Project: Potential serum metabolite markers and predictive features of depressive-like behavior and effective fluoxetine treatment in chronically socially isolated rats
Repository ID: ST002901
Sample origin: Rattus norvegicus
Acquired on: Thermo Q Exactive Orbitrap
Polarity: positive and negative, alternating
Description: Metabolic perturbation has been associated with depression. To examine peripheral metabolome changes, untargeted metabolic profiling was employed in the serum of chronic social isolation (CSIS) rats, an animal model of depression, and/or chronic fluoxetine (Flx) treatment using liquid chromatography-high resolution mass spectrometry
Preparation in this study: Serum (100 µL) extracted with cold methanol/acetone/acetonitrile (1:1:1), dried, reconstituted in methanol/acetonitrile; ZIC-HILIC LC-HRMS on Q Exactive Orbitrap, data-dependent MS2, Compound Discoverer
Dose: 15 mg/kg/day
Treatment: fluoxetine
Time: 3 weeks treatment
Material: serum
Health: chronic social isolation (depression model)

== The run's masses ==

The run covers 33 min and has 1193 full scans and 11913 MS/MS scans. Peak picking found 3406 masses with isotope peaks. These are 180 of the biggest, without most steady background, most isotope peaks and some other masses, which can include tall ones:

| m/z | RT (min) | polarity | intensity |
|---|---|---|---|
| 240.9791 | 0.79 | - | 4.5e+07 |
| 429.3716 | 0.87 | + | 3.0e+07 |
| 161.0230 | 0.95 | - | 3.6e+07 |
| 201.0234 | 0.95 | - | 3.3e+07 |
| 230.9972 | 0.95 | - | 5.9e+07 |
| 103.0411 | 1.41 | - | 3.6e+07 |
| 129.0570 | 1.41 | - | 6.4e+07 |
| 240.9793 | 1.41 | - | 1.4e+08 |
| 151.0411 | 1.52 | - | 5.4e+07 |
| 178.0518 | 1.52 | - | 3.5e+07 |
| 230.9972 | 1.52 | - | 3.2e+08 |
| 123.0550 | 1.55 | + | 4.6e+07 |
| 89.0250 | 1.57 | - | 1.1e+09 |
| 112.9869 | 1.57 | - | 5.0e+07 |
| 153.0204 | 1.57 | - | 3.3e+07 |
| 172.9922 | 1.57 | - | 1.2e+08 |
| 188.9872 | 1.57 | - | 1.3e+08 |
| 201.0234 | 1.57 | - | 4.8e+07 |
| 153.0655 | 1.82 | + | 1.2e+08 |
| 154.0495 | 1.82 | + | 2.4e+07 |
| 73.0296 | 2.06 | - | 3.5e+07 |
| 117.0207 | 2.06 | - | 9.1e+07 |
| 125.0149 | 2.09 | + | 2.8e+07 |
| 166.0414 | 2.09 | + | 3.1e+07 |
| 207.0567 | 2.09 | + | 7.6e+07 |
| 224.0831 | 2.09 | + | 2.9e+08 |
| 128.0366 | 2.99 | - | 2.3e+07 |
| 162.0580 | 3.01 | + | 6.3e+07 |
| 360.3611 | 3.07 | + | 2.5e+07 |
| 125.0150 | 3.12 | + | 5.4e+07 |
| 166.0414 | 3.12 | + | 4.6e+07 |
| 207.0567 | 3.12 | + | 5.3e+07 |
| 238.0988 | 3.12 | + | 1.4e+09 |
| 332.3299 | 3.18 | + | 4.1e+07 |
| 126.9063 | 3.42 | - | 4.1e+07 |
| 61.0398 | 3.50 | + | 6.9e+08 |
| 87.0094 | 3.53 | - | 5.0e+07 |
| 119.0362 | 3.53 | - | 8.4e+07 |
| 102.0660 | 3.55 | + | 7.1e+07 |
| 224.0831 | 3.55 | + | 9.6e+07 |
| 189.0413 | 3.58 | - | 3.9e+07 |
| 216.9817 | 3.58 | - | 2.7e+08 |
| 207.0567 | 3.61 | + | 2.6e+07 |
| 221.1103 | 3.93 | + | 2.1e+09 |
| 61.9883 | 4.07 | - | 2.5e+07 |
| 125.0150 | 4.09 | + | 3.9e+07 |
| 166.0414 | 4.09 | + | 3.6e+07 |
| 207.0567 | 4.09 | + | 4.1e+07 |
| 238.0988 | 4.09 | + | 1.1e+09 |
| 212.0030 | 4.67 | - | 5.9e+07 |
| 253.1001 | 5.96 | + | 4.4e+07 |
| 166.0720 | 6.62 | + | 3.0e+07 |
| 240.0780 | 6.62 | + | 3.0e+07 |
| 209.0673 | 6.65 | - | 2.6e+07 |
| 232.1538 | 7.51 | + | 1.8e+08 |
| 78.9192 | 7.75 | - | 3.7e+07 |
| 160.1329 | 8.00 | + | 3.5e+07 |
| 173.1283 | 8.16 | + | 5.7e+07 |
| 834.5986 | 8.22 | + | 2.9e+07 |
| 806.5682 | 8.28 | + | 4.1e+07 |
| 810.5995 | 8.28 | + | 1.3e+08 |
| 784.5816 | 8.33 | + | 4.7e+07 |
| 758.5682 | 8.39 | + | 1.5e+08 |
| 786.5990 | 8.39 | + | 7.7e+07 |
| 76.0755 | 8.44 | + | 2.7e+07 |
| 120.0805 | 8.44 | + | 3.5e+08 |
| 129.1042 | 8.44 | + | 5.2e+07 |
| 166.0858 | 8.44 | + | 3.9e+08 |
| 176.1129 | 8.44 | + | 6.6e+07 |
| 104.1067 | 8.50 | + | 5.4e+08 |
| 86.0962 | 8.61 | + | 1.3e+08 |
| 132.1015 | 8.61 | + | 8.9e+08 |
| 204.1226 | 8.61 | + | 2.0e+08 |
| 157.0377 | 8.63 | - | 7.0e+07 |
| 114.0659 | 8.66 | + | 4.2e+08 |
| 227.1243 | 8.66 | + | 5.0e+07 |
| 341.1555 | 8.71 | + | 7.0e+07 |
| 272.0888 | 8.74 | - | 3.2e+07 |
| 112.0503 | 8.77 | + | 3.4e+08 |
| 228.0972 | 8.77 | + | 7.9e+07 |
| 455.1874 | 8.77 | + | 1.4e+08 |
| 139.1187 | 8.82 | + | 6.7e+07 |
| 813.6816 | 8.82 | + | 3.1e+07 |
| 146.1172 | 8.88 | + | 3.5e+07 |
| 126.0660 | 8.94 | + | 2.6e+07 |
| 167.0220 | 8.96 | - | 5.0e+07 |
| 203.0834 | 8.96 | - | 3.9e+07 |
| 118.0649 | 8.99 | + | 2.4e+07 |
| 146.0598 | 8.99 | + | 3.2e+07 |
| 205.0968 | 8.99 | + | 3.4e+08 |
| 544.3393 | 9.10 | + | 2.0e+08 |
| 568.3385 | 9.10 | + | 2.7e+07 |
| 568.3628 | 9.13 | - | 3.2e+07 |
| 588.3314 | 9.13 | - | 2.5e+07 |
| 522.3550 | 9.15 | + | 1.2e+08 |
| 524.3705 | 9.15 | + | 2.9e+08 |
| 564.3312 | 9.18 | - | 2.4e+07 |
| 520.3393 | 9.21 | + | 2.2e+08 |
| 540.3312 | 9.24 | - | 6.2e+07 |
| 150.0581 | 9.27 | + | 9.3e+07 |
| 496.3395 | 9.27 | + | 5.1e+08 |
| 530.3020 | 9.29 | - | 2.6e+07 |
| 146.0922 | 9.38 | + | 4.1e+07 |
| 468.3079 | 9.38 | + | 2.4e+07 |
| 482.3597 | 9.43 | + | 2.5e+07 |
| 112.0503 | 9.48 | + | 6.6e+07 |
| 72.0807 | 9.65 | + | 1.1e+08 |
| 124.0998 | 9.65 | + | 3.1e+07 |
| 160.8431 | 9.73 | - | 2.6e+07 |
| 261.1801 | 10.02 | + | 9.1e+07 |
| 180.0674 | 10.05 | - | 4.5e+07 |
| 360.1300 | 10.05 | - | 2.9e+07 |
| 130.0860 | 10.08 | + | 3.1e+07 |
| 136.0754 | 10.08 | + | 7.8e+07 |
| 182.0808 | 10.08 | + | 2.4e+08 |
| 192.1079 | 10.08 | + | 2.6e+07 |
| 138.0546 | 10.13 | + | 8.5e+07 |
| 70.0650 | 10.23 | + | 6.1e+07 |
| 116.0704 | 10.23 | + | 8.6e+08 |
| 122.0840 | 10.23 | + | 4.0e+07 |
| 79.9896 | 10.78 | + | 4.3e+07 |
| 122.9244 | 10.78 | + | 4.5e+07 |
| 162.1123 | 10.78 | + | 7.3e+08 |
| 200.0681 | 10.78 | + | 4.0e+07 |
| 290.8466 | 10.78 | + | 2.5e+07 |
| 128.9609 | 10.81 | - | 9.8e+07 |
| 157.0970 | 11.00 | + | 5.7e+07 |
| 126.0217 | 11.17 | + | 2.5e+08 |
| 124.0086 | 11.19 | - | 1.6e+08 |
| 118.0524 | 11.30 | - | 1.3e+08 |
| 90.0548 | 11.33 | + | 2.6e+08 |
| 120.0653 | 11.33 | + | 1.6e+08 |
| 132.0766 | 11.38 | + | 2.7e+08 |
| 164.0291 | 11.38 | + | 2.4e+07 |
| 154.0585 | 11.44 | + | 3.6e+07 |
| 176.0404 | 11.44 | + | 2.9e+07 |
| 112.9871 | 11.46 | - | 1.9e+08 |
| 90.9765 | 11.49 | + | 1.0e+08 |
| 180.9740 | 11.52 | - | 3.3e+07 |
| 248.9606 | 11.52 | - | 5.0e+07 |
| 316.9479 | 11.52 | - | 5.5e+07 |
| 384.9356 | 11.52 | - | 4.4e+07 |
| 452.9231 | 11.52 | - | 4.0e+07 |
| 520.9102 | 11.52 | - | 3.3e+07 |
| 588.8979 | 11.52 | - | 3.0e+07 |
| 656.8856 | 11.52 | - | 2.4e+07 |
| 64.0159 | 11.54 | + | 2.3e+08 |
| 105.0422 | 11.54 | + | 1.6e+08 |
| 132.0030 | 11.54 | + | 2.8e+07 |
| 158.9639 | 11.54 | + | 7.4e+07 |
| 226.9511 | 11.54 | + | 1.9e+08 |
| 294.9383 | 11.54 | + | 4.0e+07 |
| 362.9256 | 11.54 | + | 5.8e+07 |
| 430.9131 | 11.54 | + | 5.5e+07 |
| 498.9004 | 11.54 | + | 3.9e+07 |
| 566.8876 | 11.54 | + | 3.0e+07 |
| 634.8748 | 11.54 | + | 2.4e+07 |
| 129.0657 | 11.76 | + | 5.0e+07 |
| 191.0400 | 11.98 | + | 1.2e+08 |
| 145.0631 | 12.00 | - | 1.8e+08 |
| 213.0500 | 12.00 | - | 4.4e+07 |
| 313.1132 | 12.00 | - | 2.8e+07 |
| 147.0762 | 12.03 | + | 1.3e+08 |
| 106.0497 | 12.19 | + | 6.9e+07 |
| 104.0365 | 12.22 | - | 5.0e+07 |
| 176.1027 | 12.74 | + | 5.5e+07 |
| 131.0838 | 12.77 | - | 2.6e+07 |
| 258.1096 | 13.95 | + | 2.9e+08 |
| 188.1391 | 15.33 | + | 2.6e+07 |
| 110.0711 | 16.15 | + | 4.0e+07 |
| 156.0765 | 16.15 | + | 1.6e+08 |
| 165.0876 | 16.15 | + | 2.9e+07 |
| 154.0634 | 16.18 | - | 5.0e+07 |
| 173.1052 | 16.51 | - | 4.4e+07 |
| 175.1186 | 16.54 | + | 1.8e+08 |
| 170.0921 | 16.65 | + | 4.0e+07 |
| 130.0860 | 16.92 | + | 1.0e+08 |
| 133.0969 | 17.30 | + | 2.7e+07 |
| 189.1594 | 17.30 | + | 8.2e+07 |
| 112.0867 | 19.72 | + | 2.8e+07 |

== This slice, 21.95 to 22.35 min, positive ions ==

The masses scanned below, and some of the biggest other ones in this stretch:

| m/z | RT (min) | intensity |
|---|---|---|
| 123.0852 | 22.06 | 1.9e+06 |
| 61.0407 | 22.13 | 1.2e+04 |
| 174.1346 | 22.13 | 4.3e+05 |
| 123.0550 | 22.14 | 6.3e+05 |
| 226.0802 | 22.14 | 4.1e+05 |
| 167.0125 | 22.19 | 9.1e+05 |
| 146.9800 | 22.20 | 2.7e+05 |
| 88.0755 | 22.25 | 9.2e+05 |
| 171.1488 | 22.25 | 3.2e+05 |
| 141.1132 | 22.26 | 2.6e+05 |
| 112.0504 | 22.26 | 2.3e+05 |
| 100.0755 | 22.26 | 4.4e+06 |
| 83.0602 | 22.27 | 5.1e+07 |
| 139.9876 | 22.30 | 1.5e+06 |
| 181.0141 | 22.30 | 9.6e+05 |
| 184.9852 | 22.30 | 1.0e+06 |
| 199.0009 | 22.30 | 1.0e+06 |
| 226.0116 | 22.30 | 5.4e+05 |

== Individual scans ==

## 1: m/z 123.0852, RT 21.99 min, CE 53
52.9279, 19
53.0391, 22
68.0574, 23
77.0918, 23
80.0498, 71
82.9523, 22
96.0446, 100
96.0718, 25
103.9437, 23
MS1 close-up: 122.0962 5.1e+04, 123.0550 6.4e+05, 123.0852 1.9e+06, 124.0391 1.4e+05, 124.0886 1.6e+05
Formula: undetermined. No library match.

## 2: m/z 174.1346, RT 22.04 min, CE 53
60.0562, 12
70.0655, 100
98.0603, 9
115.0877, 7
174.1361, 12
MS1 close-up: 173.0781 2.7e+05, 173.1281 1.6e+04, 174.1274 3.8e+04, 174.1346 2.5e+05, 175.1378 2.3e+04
Likely formula C6H15N5O ([M+H]+, ion C6H16N5O+).
Chance of each structure for C6H15N5O [M+H]+:
  2-amino-5-carbamimidamidopentanimidic acid, N=C(N)NCCCC(N)C(N)=O, p=25%
  none of these, p=75%
Peak assignments:
  m/z 70.0655 C4H8N+
  m/z 115.0877 C5H11N2O+ (CH5N3 lost)
  m/z 174.1361 C6H16N5O+ precursor

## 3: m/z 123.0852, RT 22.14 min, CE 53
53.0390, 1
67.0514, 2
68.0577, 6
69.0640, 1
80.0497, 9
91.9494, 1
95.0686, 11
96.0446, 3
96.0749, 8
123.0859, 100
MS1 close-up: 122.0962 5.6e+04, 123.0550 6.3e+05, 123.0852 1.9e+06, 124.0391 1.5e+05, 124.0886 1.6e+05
Neutral losses: HCN to 96.0749. Formula: undetermined. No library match.

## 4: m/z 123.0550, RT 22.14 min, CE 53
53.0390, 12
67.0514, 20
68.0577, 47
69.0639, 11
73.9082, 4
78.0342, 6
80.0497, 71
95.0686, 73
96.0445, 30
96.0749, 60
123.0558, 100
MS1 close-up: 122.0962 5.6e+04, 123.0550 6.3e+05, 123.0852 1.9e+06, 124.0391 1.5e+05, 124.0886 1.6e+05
Composition C6H7N2O+; not identified further. The spectrum may be mixed.

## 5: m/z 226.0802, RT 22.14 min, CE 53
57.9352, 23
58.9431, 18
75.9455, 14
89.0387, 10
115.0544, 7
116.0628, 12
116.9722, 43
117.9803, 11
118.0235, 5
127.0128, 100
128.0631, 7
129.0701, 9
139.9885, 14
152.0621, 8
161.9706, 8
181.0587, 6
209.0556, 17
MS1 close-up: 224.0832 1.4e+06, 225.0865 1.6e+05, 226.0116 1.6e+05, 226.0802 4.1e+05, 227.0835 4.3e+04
Composition C12H15ClNO+; not identified further. What was isolated is the M+2 isotope of that ion.

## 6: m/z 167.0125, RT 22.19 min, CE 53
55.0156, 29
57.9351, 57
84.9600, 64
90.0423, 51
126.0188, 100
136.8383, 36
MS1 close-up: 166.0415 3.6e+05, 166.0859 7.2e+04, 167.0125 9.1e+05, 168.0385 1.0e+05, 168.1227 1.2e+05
Likely inorganic or metal-containing ion. This scan alone may not settle the call.

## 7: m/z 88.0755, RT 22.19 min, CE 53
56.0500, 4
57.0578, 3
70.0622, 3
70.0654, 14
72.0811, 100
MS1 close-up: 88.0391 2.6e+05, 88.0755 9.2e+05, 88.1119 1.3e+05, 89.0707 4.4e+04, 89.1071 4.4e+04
Likely formula C4H9NO ([M+H]+, ion C4H10NO+).

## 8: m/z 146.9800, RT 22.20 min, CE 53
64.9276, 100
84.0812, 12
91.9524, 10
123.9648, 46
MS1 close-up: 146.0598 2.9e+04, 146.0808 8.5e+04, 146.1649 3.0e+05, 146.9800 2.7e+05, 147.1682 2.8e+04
Likely inorganic or metal-containing ion.

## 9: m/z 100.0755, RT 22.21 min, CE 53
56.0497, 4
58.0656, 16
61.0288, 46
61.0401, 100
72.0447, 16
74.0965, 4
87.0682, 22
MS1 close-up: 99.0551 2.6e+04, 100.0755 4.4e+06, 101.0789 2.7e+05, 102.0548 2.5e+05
Composition C5H10NO+; not identified further. Some main peaks are unassigned, so the spectrum may be mixed.

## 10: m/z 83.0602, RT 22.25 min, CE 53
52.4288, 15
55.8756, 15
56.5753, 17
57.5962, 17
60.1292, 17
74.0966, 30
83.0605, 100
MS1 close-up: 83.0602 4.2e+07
Composition C4H7N2+; not identified further. This scan alone may not settle the call. Some main peaks are unassigned, so the spectrum may be mixed.

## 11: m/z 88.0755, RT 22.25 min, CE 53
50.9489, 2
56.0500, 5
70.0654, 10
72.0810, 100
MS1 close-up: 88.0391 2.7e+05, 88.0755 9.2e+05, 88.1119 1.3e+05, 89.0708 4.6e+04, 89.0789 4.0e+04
Likely formula C4H9NO ([M+H]+, ion C4H10NO+).

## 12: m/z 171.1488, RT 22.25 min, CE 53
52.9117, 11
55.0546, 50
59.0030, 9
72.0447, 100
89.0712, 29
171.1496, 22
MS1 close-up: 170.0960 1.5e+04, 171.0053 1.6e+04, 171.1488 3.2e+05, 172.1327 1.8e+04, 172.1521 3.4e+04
Likely formula C9H18N2O ([M+H]+, ion C9H19N2O+). Likely class: Organic carbonic acids and derivatives.
Chance of each structure for C9H18N2O [M+H]+:
  3-Cyclohexyl-1,1-dimethylurea, CN(C)C(=O)NC1CCCCC1, p=28%
  1-Cyclohexyl-3-ethylurea, CCNC(=O)NC1CCCCC1, p=7%
  none of these, p=65%
Peak assignments:
  m/z 55.0546 C4H7+
  m/z 72.0447 C3H6NO+ (C6H13N lost)
  m/z 89.0712 C3H9N2O+ (C6H10 lost)
  m/z 171.1496 C9H19N2O+ precursor

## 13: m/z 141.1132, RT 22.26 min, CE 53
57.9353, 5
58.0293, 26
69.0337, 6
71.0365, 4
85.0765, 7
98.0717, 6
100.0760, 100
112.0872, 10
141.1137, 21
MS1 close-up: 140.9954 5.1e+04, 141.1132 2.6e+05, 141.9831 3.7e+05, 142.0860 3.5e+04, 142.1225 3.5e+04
Composition C6H13N4+; not identified further. Some main peaks are unassigned, so the spectrum may be mixed.

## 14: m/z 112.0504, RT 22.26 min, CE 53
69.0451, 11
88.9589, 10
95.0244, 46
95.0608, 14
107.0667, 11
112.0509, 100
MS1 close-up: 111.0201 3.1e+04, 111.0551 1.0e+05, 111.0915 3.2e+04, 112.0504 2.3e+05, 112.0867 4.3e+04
[M+H]+ of C4H5N3O; a weak lead is Cytosine, N=c1ccnc(O)[nH]1 or something close to it.
Chance of each structure for C4H5N3O [M+H]+:
  Cytosine, N=c1ccnc(O)[nH]1, p=48%
  Imexon, NC1=NC(=O)N2CC12, p=4%
  none of these, p=48%
Peak assignments:
  m/z 69.0451 C3H5N2+ (HNCO lost)
  m/z 95.0244 C4H3N2O+ (NH3 lost)
  m/z 112.0509 C4H6N3O+ precursor

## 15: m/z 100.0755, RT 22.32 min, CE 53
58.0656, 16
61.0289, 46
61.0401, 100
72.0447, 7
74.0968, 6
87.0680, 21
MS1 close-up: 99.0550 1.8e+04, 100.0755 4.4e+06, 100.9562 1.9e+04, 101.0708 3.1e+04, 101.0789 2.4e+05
Composition C5H10NO+; not identified further. Some main peaks are unassigned, so the spectrum may be mixed.

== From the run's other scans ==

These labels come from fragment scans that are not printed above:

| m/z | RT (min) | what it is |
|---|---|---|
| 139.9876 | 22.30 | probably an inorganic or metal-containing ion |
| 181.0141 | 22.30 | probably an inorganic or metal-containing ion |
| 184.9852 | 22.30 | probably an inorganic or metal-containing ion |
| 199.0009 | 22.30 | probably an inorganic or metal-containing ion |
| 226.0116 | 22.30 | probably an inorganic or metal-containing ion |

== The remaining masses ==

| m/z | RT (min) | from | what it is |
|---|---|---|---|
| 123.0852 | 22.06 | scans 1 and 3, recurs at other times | unknown (perhaps background, or a peak's tail) |
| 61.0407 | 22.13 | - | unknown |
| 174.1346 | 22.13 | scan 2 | probably C6H15N5O [M+H]+ |
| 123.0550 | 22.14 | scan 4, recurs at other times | probably C6H7N2O+ (the spectrum may be mixed) (perhaps background, or a peak's tail) |
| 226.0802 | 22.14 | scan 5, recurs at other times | perhaps an isotope peak of C12H15ClNO+ (perhaps background, or a peak's tail) |
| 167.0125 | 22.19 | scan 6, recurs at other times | probably an inorganic or metal-containing ion (perhaps background, or a peak's tail) |
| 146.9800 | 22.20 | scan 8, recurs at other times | probably an inorganic or metal-containing ion (perhaps background, or a peak's tail) |
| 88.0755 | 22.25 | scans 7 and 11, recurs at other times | probably C4H9NO [M+H]+ (perhaps background, or a peak's tail) |
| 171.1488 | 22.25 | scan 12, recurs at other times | probably C9H18N2O [M+H]+ (perhaps background, or a peak's tail) |
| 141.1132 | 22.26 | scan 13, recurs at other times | probably C6H13N4+ (the spectrum may be mixed) (perhaps background, or a peak's tail) |
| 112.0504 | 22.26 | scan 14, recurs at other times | tentatively Cytosine or an isomer, C4H5N3O [M+H]+ (perhaps background, or a peak's tail) |
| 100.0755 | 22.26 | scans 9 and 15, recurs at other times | probably C5H10NO+ (the spectrum may be mixed) (perhaps background, or a peak's tail) |
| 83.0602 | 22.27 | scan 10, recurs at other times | probably C4H7N2+ (the spectrum may be mixed) (perhaps background, or a peak's tail) |